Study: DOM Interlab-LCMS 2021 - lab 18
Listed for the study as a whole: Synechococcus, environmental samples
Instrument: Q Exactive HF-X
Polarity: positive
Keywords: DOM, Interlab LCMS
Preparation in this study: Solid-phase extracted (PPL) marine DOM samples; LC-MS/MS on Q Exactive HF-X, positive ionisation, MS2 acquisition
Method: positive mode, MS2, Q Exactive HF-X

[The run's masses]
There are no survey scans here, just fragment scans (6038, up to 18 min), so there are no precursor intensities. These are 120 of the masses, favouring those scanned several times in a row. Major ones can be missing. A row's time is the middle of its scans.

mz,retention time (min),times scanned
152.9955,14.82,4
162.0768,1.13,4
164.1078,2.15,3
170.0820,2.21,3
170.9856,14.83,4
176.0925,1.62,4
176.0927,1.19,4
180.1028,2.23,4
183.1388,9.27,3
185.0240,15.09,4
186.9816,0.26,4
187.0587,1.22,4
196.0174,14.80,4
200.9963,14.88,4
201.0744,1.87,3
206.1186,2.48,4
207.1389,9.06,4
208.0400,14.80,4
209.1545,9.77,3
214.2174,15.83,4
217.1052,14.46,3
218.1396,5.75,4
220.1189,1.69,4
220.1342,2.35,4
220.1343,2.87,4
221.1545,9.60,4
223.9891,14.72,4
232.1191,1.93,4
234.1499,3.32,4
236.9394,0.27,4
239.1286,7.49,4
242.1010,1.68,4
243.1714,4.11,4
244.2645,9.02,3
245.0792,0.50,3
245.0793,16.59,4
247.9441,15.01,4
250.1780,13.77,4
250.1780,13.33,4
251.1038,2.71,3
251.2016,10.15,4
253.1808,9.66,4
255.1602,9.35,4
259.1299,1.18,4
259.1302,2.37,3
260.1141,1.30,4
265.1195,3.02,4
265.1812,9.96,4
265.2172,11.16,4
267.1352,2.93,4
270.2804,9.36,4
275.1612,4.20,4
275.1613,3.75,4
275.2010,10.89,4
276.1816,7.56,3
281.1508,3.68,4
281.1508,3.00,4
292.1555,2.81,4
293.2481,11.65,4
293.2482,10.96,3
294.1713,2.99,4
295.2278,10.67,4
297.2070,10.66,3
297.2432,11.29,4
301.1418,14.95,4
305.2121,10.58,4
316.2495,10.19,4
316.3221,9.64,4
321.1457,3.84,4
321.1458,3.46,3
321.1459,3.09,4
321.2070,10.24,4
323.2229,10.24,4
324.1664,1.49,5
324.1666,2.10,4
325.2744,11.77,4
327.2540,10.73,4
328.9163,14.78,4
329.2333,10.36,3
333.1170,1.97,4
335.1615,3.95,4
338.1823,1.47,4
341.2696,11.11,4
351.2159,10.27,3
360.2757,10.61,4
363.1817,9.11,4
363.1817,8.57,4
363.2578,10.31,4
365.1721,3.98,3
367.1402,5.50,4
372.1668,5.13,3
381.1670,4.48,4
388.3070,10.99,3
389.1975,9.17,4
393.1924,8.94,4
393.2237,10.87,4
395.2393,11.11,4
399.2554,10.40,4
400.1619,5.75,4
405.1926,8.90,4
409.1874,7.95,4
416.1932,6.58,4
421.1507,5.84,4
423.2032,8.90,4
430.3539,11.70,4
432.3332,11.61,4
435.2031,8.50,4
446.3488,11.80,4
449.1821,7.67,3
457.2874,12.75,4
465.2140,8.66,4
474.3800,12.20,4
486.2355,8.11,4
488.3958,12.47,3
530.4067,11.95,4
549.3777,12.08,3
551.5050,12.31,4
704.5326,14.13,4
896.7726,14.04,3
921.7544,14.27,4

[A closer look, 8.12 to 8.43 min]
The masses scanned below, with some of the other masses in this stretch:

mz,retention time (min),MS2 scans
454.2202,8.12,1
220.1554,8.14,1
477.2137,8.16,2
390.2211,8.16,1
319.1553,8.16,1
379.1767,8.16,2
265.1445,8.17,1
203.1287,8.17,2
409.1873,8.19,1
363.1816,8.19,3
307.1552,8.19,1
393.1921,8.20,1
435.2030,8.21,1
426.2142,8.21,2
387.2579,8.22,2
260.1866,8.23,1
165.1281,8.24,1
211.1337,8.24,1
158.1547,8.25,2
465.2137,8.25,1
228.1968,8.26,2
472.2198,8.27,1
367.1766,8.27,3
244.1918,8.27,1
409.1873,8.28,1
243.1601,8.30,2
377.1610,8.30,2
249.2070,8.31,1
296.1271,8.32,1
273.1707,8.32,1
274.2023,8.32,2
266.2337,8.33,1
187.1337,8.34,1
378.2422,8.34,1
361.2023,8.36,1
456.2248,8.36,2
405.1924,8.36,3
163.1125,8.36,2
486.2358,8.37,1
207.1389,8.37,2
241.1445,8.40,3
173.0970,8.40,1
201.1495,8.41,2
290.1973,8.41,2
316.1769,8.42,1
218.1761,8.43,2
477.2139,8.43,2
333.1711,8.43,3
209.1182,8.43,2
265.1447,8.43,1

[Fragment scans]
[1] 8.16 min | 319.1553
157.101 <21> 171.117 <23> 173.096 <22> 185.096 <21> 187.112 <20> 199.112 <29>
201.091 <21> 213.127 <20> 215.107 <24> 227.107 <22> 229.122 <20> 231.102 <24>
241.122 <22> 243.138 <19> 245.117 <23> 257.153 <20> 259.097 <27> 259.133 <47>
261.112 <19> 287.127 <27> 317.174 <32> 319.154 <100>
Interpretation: Ion C18H23O5+, likely [M+H]+ of C18H22O5; structure open. (p = 0.86).
Peak assignments:
319.154 = precursor
287.127 = C17H19O4+ (CH4O lost)
261.112 = C15H17O4+ (C3H6O lost)
259.133 = C16H19O3+ (C2H4O2 lost)
259.097 = C15H15O4+ (C3H8O lost)
257.153 = C17H21O2+ (CH2O3 lost)
245.117 = C15H17O3+ (C3H6O2 lost)
243.138 = C16H19O2+ (C2H4O3 lost)
241.122 = C16H17O2+ (C2H6O3 lost)
231.102 = C14H15O3+ (C4H8O2 lost)
229.122 = C15H17O2+ (C3H6O3 lost)
227.107 = C15H15O2+ (C3H8O3 lost)
215.107 = C14H15O2+ (C4H8O3 lost)
213.127 = C15H17O+ (C3H6O4 lost)
201.091 = C13H13O2+ (C5H10O3 lost)
199.112 = C14H15O+ (C4H8O4 lost)
187.112 = C13H15O+ (C5H8O4 lost)
185.096 = C13H13O+ (C5H10O4 lost)
173.096 = C12H13O+ (C6H10O4 lost)
171.117 = C13H15+ (C5H8O5 lost)
157.101 = C12H13+ (C6H10O5 lost)

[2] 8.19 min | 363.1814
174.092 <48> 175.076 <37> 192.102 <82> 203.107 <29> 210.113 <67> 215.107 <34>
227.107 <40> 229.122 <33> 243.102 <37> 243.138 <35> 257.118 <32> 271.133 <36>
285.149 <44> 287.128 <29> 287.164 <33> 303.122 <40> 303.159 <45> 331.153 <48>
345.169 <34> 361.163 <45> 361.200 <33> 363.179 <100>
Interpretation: Ion C20H27O6+, likely [M+H]+ of C20H26O6; structure open. (p = 0.98).
Ranked candidates for C20H26O6 [M+H]+:
Scabrolide C, C=C(C)C1CC(=O)CC2OC(C)(CC2=O)CC2C=C(C(=O)O2)C(OC)C1: 0.19
other: 0.81
Peak assignments:
363.179 = precursor
345.169 = C20H25O5+ (H2O lost)
331.153 = C19H23O5+ (CH4O lost)
303.159 = C18H23O4+ (C2H4O2 lost)
303.122 = C17H19O5+ (C3H8O lost)
287.164 = C18H23O3+ (C2H4O3 lost)
287.128 = C17H19O4+ (C3H8O2 lost)
285.149 = C18H21O3+ (C2H6O3 lost)
271.133 = C17H19O3+ (C3H8O3 lost)
257.118 = C16H17O3+ (C4H10O3 lost)
243.138 = C16H19O2+ (C4H8O4 lost)
243.102 = C15H15O3+ (C5H12O3 lost)
229.122 = C15H17O2+ (C5H10O4 lost)
227.107 = C15H15O2+ (C5H12O4 lost)
215.107 = C14H15O2+ (C6H12O4 lost)
203.107 = C13H15O2+ (C7H12O4 lost)
175.076 = C11H11O2+ (C9H16O4 lost)

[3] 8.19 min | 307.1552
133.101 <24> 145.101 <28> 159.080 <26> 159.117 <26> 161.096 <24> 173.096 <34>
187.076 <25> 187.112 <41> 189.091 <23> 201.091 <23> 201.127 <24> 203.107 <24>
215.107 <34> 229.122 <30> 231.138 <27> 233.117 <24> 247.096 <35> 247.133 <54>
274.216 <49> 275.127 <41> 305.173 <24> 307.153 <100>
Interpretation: Ion C17H23O5+, likely [M+H]+ of C17H22O5; structure open. (p = 0.88).
Peak assignments:
307.153 = precursor
275.127 = C16H19O4+ (CH4O lost)
247.133 = C15H19O3+ (C2H4O2 lost)
247.096 = C14H15O4+ (C3H8O lost)
233.117 = C14H17O3+ (C3H6O2 lost)
231.138 = C15H19O2+ (C2H4O3 lost)
229.122 = C15H17O2+ (C2H6O3 lost)
215.107 = C14H15O2+ (C3H8O3 lost)
203.107 = C13H15O2+ (C4H8O3 lost)
201.127 = C14H17O+ (C3H6O4 lost)
201.091 = C13H13O2+ (C4H10O3 lost)
189.091 = C12H13O2+ (C5H10O3 lost)
187.112 = C13H15O+ (C4H8O4 lost)
187.076 = C12H11O2+ (C5H12O3 lost)
173.096 = C12H13O+ (C5H10O4 lost)
161.096 = C11H13O+ (C6H10O4 lost)
159.117 = C12H15+ (C5H8O5 lost)
159.080 = C11H11O+ (C6H12O4 lost)
145.101 = C11H13+ (C6H10O5 lost)
133.101 = C10H13+ (C7H10O5 lost)

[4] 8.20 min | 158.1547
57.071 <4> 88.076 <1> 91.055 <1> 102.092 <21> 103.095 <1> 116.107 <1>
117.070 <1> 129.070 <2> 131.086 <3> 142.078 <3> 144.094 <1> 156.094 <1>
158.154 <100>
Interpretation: Ion formula C9H20NO+; adduct and structure open. This scan alone may not settle the call. (p = 0.95).
Peak assignments:
158.154 = precursor
102.092 = C5H12NO+ (C4H8 lost)
88.076 = C4H10NO+ (C5H10 lost)
57.071 = C4H9+ (C5H11NO lost)

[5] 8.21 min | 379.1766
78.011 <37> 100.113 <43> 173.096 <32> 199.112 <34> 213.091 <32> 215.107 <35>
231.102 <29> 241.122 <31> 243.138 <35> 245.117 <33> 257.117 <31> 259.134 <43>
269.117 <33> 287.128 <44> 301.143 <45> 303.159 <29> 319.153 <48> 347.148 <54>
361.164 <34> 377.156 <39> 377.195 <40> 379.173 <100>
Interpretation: Ion C20H27O7+, likely [M+H]+ of C20H26O7; structure open. (p = 0.83).
Ranked candidates for C20H26O7 [M+H]+:
COC(=O)CC1OC(=O)C=C2C3(C)CCCC(C)(C(C)=O)C3C(O)C3OC213: 0.08
COC1C2OC(=O)C(C2C(C)C)C2C3OC3C3(CC(C(C)=O)C(=O)O3)C12C (in silico): 0.05
C=C(C)C1CC(=O)CC2OC(C)(CC2=O)CC2OC(=O)C3(OC23)C(OC)C1 (in silico): 0.04
other: 0.83
Peak assignments:
379.173 = precursor
361.164 = C20H25O6+ (H2O lost)
347.148 = C19H23O6+ (CH4O lost)
319.153 = C18H23O5+ (C2H4O2 lost)
303.159 = C18H23O4+ (C2H4O3 lost)
301.143 = C18H21O4+ (C2H6O3 lost)
287.128 = C17H19O4+ (C3H8O3 lost)
269.117 = C17H17O3+
259.134 = C16H19O3+ (C4H8O4 lost)
257.117 = C16H17O3+ (C4H10O4 lost)
245.117 = C15H17O3+ (C5H10O4 lost)
243.138 = C16H19O2+ (C4H8O5 lost)
241.122 = C16H17O2+ (C4H10O5 lost)
231.102 = C14H15O3+ (C6H12O4 lost)
215.107 = C14H15O2+ (C6H12O5 lost)
213.091 = C14H13O2+ (C6H14O5 lost)
199.112 = C14H15O+ (C6H12O6 lost)
173.096 = C12H13O+

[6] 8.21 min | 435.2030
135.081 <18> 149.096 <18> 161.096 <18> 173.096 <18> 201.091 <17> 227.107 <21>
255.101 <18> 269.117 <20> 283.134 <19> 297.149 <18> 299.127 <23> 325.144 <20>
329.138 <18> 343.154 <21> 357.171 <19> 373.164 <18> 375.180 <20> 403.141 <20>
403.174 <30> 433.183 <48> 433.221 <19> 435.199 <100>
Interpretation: Best ion formula, uncertain: C23H31O8+. (p = 0.68).
Peak assignments:
435.199 = precursor
403.174 = C22H27O7+ (CH4O lost)
375.180 = C21H27O6+ (C2H4O2 lost)
373.164 = C21H25O6+ (C2H6O2 lost)
357.171 = C21H25O5+ (C2H6O3 lost)
343.154 = C20H23O5+ (C3H8O3 lost)
329.138 = C19H21O5+ (C4H10O3 lost)
325.144 = C20H21O4+
299.127 = C18H19O4+ (C5H12O4 lost)
297.149 = C19H21O3+ (C4H10O5 lost)
283.134 = C18H19O3+ (C5H12O5 lost)
269.117 = C17H17O3+ (C6H14O5 lost)
255.101 = C16H15O3+ (C7H16O5 lost)
227.107 = C15H15O2+
201.091 = C13H13O2+
173.096 = C12H13O+
161.096 = C11H13O+
149.096 = C10H13O+
135.081 = C9H11O+

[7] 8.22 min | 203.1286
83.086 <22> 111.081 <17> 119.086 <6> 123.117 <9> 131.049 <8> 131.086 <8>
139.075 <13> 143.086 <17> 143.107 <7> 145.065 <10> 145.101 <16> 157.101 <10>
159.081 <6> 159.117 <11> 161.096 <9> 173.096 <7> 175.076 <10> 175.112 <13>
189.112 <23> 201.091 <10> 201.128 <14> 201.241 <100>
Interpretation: Ion C10H19O4+, likely [M+H]+ of C10H18O4; structure open.

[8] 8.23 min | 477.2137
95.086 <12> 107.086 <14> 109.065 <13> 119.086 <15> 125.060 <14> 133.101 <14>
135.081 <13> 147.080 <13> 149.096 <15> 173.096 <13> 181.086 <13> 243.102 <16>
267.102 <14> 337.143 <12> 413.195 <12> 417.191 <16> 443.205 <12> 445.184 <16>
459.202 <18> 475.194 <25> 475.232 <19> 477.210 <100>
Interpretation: Best ion formula, uncertain: C25H33O9+. (p = 0.80).
Peak assignments:
477.210 = precursor
459.202 = C25H31O8+ (H2O lost)
445.184 = C24H29O8+ (CH4O lost)
417.191 = C23H29O7+ (C2H4O2 lost)
413.195 = C24H29O6+ (CH2O2 + H2O lost)
267.102 = C17H15O3+
243.102 = C15H15O3+
181.086 = C10H13O3+
173.096 = C12H13O+
149.096 = C10H13O+
147.080 = C10H11O+
135.081 = C9H11O+
133.101 = C10H13+
125.060 = C7H9O2+
119.086 = C9H11+
109.065 = C7H9O+
107.086 = C8H11+
95.086 = C7H11+

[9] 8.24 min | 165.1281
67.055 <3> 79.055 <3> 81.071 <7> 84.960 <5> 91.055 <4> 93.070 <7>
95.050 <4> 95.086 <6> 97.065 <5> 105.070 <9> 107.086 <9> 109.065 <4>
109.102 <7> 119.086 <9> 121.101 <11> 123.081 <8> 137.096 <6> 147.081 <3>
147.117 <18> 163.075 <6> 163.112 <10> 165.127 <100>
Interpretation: Ion formula C11H17O+; adduct and structure open. (p = 1.00).
Peak assignments:
165.127 = precursor
147.117 = C11H15+ (H2O lost)
137.096 = C9H13O+ (C2H4 lost)
123.081 = C8H11O+ (C3H6 lost)
121.101 = C9H13+ (C2H4O lost)
119.086 = C9H11+ (C2H6O lost)
109.102 = C8H13+ (C3H4O lost)
109.065 = C7H9O+ (C4H8 lost)
107.086 = C8H11+ (C3H6O lost)
105.070 = C8H9+ (C3H8O lost)
97.065 = C6H9O+ (C5H8 lost)
95.086 = C7H11+ (C4H6O lost)
95.050 = C6H7O+ (C5H10 lost)
93.070 = C7H9+ (C4H8O lost)
91.055 = C7H7+ (C4H10O lost)
81.071 = C6H9+ (C5H8O lost)
79.055 = C6H7+ (C5H10O lost)
67.055 = C5H7+ (C6H10O lost)

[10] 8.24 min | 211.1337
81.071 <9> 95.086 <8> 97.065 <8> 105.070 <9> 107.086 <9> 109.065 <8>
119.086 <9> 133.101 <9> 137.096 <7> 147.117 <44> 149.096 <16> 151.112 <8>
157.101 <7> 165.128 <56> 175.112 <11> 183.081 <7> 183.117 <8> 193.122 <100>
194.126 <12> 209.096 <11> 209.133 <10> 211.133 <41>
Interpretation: Ion formula C12H19O3+; adduct and structure open. (p = 1.00).
Peak assignments:
211.133 = precursor
193.122 = C12H17O2+ (H2O lost)
175.112 = C12H15O+ (2 H2O lost)
165.128 = C11H17O+ (CH2O2 lost)
157.101 = C12H13+ (3 H2O lost)
151.112 = C10H15O+ (C2H4O2 lost)
149.096 = C10H13O+ (C2H6O2 lost)
147.117 = C11H15+ (CH2O2 + H2O lost)
137.096 = C9H13O+ (C3H6O2 lost)
133.101 = C10H13+ (C2H6O3 lost)
119.086 = C9H11+ (C3H8O3 lost)
109.065 = C7H9O+ (C5H10O2 lost)
107.086 = C8H11+ (C4H8O3 lost)
105.070 = C8H9+ (C4H10O3 lost)
97.065 = C6H9O+ (C6H10O2 lost)
95.086 = C7H11+ (C5H8O3 lost)
81.071 = C6H9+ (C6H10O3 lost)

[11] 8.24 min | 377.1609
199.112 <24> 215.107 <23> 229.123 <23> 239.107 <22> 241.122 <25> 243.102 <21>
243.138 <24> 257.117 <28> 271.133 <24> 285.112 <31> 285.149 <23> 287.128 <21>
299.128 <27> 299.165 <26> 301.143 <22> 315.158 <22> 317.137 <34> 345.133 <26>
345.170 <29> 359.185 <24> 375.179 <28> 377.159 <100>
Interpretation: Ion C20H25O7+, likely [M+H]+ of C20H24O7; structure open. (p = 0.86).
Peak assignments:
377.159 = precursor
345.133 = C19H21O6+ (CH4O lost)
315.158 = C19H23O4+ (CH2O3 lost)
301.143 = C18H21O4+ (C2H4O3 lost)
299.165 = C19H23O3+ (CH2O4 lost)
299.128 = C18H19O4+ (C2H6O3 lost)
287.128 = C17H19O4+ (C3H6O3 lost)
285.149 = C18H21O3+ (C2H4O4 lost)
285.112 = C17H17O4+ (C3H8O3 lost)
271.133 = C17H19O3+ (C3H6O4 lost)
257.117 = C16H17O3+ (C4H8O4 lost)
243.138 = C16H19O2+ (C4H6O5 lost)
243.102 = C15H15O3+ (C5H10O4 lost)
241.122 = C16H17O2+ (C4H8O5 lost)
239.107 = C16H15O2+ (C4H10O5 lost)
229.123 = C15H17O2+ (C5H8O5 lost)
215.107 = C14H15O2+ (C6H10O5 lost)
199.112 = C14H15O+ (C6H10O6 lost)

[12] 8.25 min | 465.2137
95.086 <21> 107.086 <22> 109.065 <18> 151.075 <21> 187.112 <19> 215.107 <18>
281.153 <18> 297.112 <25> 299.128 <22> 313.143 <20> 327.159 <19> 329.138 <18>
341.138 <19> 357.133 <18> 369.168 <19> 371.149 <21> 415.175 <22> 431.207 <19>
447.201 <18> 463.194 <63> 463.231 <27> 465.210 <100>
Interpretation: Best ion formula, uncertain: C24H33O9+. (p = 0.54).
Ranked candidates for C24H32O9 [M+H]+:
CCCC(=O)OC1C(=O)OC2CC3C(C)=CC(=O)C(O)C3(C)C3C4(O)OCC23C1C(C)C4O: 0.13
other: 0.87
Peak assignments:
465.210 = precursor
447.201 = C24H31O8+ (H2O lost)
415.175 = C23H27O7+
371.149 = C21H23O6+
329.138 = C19H21O5+ (C5H12O4 lost)
327.159 = C20H23O4+ (C4H10O5 lost)
313.143 = C19H21O4+ (C5H12O5 lost)
299.128 = C18H19O4+ (C6H14O5 lost)
281.153 = C19H21O2+ (C5H12O7 lost)
215.107 = C14H15O2+
187.112 = C13H15O+
151.075 = C9H11O2+
109.065 = C7H9O+
107.086 = C8H11+
95.086 = C7H11+

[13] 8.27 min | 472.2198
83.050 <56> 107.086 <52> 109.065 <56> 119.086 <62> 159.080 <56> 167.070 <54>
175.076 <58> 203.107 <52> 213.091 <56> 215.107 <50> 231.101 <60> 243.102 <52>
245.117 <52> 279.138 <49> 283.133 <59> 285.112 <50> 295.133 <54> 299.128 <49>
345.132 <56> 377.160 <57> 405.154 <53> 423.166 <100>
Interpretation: Best ion formula, uncertain: C22H34NO10+. (p = 0.54).
Peak assignments:
423.166 = C21H27O9+
405.154 = C21H25O8+
377.160 = C20H25O7+
345.132 = C19H21O6+
295.133 = C19H19O3+
279.138 = C19H19O2+
245.117 = C15H17O3+
243.102 = C15H15O3+
231.101 = C14H15O3+
215.107 = C14H15O2+
213.091 = C14H13O2+
203.107 = C13H15O2+
175.076 = C11H11O2+
167.070 = C9H11O3+
159.080 = C11H11O+
119.086 = C9H11+
109.065 = C7H9O+
107.086 = C8H11+
83.050 = C5H7O+

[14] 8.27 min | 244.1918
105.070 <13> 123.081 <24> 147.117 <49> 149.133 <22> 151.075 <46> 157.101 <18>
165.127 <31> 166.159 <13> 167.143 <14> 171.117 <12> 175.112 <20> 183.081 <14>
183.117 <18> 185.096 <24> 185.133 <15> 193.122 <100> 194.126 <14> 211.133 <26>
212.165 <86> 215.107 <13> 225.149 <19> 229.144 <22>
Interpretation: Ion formula C13H26NO3+; adduct and structure open.

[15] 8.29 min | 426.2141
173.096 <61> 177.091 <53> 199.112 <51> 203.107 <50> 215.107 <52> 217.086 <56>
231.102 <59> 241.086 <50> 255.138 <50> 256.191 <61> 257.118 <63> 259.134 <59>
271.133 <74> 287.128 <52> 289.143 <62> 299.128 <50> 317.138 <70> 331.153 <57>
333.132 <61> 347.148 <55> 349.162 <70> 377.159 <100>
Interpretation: Best ion formula, uncertain: C21H32NO8+. (p = 0.72).
Peak assignments:
377.159 = C20H25O7+
347.148 = C19H23O6+
331.153 = C19H23O5+
317.138 = C18H21O5+
299.128 = C18H19O4+
289.143 = C17H21O4+ (C4H11NO4 lost)
259.134 = C16H19O3+ (C5H13NO5 lost)
256.191 = C14H26NO3+ (C7H6O5 lost)
231.102 = C14H15O3+ (C7H17NO5 lost)
217.086 = C13H13O3+
215.107 = C14H15O2+
203.107 = C13H15O2+
199.112 = C14H15O+
177.091 = C11H13O2+
173.096 = C12H13O+

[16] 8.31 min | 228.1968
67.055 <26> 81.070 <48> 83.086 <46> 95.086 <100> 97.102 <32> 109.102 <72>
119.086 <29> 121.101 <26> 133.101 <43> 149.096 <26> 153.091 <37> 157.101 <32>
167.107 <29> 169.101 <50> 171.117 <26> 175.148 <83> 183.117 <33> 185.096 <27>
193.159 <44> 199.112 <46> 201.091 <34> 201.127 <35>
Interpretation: Ion formula C13H26NO2+; adduct and structure open. (p = 0.98).
Peak assignments:
193.159 = C13H21O+ (H2O + NH3 lost)
175.148 = C13H19+ (2 H2O + NH3 lost)
133.101 = C10H13+
121.101 = C9H13+
119.086 = C9H11+
109.102 = C8H13+ (C5H13NO2 lost)
97.102 = C7H13+ (C6H13NO2 lost)
95.086 = C7H11+ (C6H15NO2 lost)
83.086 = C6H11+ (C7H15NO2 lost)
81.070 = C6H9+ (C7H17NO2 lost)
67.055 = C5H7+ (C8H19NO2 lost)

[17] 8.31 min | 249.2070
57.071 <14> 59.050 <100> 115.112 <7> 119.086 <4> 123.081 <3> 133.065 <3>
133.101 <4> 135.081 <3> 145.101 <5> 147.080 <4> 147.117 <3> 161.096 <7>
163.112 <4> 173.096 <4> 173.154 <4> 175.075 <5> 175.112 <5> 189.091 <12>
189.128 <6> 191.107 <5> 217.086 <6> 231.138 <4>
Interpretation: Ion C13H29O4+, likely [M+H]+ of C13H28O4; structure open. (p = 0.93).
Peak assignments:
173.154 = C10H21O2+ (C3H8O2 lost)
119.086 = C9H11+
115.112 = C7H15O+ (C6H14O3 lost)
59.050 = C3H7O+ (C10H22O3 lost)
57.071 = C4H9+ (C9H20O4 lost)

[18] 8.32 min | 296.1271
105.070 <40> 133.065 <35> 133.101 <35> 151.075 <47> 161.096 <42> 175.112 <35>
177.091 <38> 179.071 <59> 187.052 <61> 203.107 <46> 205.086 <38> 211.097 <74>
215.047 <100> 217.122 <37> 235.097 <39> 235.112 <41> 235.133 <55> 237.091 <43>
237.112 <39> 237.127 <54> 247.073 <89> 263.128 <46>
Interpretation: Best ion formula, uncertain: C12H23ClNO5+. (p = 0.84).
Peak assignments:
247.073 = C11H16ClO4+
215.047 = C10H12ClO3+
187.052 = C9H12ClO2+
177.091 = C11H13O2+
161.096 = C11H13O+
151.075 = C9H11O2+
133.101 = C10H13+
133.065 = C9H9O+
105.070 = C8H9+

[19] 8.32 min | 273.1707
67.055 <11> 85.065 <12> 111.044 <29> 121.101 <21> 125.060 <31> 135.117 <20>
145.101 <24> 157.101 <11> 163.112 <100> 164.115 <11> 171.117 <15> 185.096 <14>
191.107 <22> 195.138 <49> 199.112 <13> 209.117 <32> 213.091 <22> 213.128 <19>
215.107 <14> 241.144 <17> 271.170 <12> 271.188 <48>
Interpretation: Ion C14H25O5+, likely [M+H]+ of C14H24O5; structure open. (p = 0.90).
Peak assignments:
241.144 = C13H21O4+ (CH4O lost)
209.117 = C12H17O3+
195.138 = C12H19O2+ (C2H6O3 lost)
191.107 = C12H15O2+
185.096 = C13H13O+
171.117 = C13H15+
163.112 = C11H15O+
157.101 = C12H13+
145.101 = C11H13+
135.117 = C10H15+ (C4H10O5 lost)
125.060 = C7H9O2+ (C7H16O3 lost)
121.101 = C9H13+ (C5H12O5 lost)
111.044 = C6H7O2+ (C8H18O3 lost)
85.065 = C5H9O+ (C9H16O4 lost)
67.055 = C5H7+

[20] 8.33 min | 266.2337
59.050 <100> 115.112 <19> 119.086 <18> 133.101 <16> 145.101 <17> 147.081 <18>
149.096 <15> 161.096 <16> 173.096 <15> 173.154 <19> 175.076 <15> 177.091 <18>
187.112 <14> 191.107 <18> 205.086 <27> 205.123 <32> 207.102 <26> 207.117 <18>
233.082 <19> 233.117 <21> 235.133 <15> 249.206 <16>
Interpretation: Appears at about the same time as scan 17, and together they fit one molecule, C13H28O4, as [M+H]+ there and [M+NH4]+ here. The ion is then C13H32NO4+.

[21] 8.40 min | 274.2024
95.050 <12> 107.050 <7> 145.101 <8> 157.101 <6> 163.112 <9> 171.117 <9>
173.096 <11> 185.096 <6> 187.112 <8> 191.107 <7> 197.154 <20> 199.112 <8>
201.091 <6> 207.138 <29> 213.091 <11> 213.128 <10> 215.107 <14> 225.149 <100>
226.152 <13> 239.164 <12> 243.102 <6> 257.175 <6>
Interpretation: Ion C14H28NO4+, likely [M+NH4]+ of C14H24O4; structure open. (p = 0.98).
Peak assignments:
257.175 = C14H25O4+ (NH3 lost)
239.164 = C14H23O3+ (H2O + NH3 lost)
225.149 = C13H21O3+
207.138 = C13H19O2+
197.154 = C12H21O2+ (C2H7NO2 lost)
171.117 = C13H15+
163.112 = C11H15O+
157.101 = C12H13+
145.101 = C11H13+
107.050 = C7H7O+
95.050 = C6H7O+

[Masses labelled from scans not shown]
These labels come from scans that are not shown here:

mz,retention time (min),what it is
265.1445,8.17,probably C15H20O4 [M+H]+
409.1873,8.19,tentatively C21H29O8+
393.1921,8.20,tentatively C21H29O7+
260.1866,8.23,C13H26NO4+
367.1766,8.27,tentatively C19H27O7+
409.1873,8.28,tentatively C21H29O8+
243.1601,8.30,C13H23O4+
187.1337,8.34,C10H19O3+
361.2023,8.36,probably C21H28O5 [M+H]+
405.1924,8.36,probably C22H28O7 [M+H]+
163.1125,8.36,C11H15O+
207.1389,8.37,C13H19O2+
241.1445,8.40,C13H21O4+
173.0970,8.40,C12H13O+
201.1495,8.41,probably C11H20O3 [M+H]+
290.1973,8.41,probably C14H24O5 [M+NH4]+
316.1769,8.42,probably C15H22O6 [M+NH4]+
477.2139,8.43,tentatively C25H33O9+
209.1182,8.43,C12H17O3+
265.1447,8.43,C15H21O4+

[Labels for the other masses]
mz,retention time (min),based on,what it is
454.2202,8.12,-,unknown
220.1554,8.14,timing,probably [M+NH4]+ of the molecule that gives 203.1287 (C10H18O4)
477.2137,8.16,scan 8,tentatively C25H33O9+
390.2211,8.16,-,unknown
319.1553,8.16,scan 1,probably C18H22O5 [M+H]+
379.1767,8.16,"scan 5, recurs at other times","probably C20H26O7 [M+H]+ (perhaps background, or a peak's tail)"
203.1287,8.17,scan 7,probably C10H18O4 [M+H]+
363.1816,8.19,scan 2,probably C20H26O6 [M+H]+
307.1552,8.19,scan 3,probably C17H22O5 [M+H]+
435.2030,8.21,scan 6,tentatively C23H31O8+
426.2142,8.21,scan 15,tentatively C21H32NO8+
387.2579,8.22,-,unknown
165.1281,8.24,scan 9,C11H17O+
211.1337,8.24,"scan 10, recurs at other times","C12H19O3+ (perhaps background, or a peak's tail)"
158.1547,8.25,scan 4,probably C9H20NO+
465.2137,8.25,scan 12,tentatively C24H33O9+
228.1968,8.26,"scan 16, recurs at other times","C13H26NO2+ (perhaps background, or a peak's tail)"
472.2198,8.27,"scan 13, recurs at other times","tentatively C22H34NO10+ (perhaps background, or a peak's tail)"
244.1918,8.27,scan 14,probably C13H26NO3+
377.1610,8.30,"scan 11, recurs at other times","probably C20H24O7 [M+H]+ (perhaps background, or a peak's tail)"
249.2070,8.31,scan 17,probably C13H28O4 [M+H]+
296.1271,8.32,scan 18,tentatively C12H23ClNO5+
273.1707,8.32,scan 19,probably C14H24O5 [M+H]+
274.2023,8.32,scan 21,probably C14H24O4 [M+NH4]+
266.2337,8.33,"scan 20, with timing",probably [M+NH4]+ of the molecule that gives 249.2070 (C13H28O4)
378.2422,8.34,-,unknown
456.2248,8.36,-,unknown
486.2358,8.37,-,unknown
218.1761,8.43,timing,probably [M+NH4]+ of the molecule that gives 201.1495 (C11H20O3)
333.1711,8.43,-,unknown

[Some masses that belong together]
- At 8.17 min, 2 masses probably come from one molecule, C10H18O4: 203.1287 [M+H]+ and 220.1554 [M+NH4]+.
- At 8.31 min, 2 masses probably come from one molecule, C13H28O4: 249.2070 [M+H]+ and 266.2337 [M+NH4]+.
- At 8.41 min, 2 masses probably come from one molecule, C11H20O3: 201.1495 [M+H]+ and 218.1761 [M+NH4]+.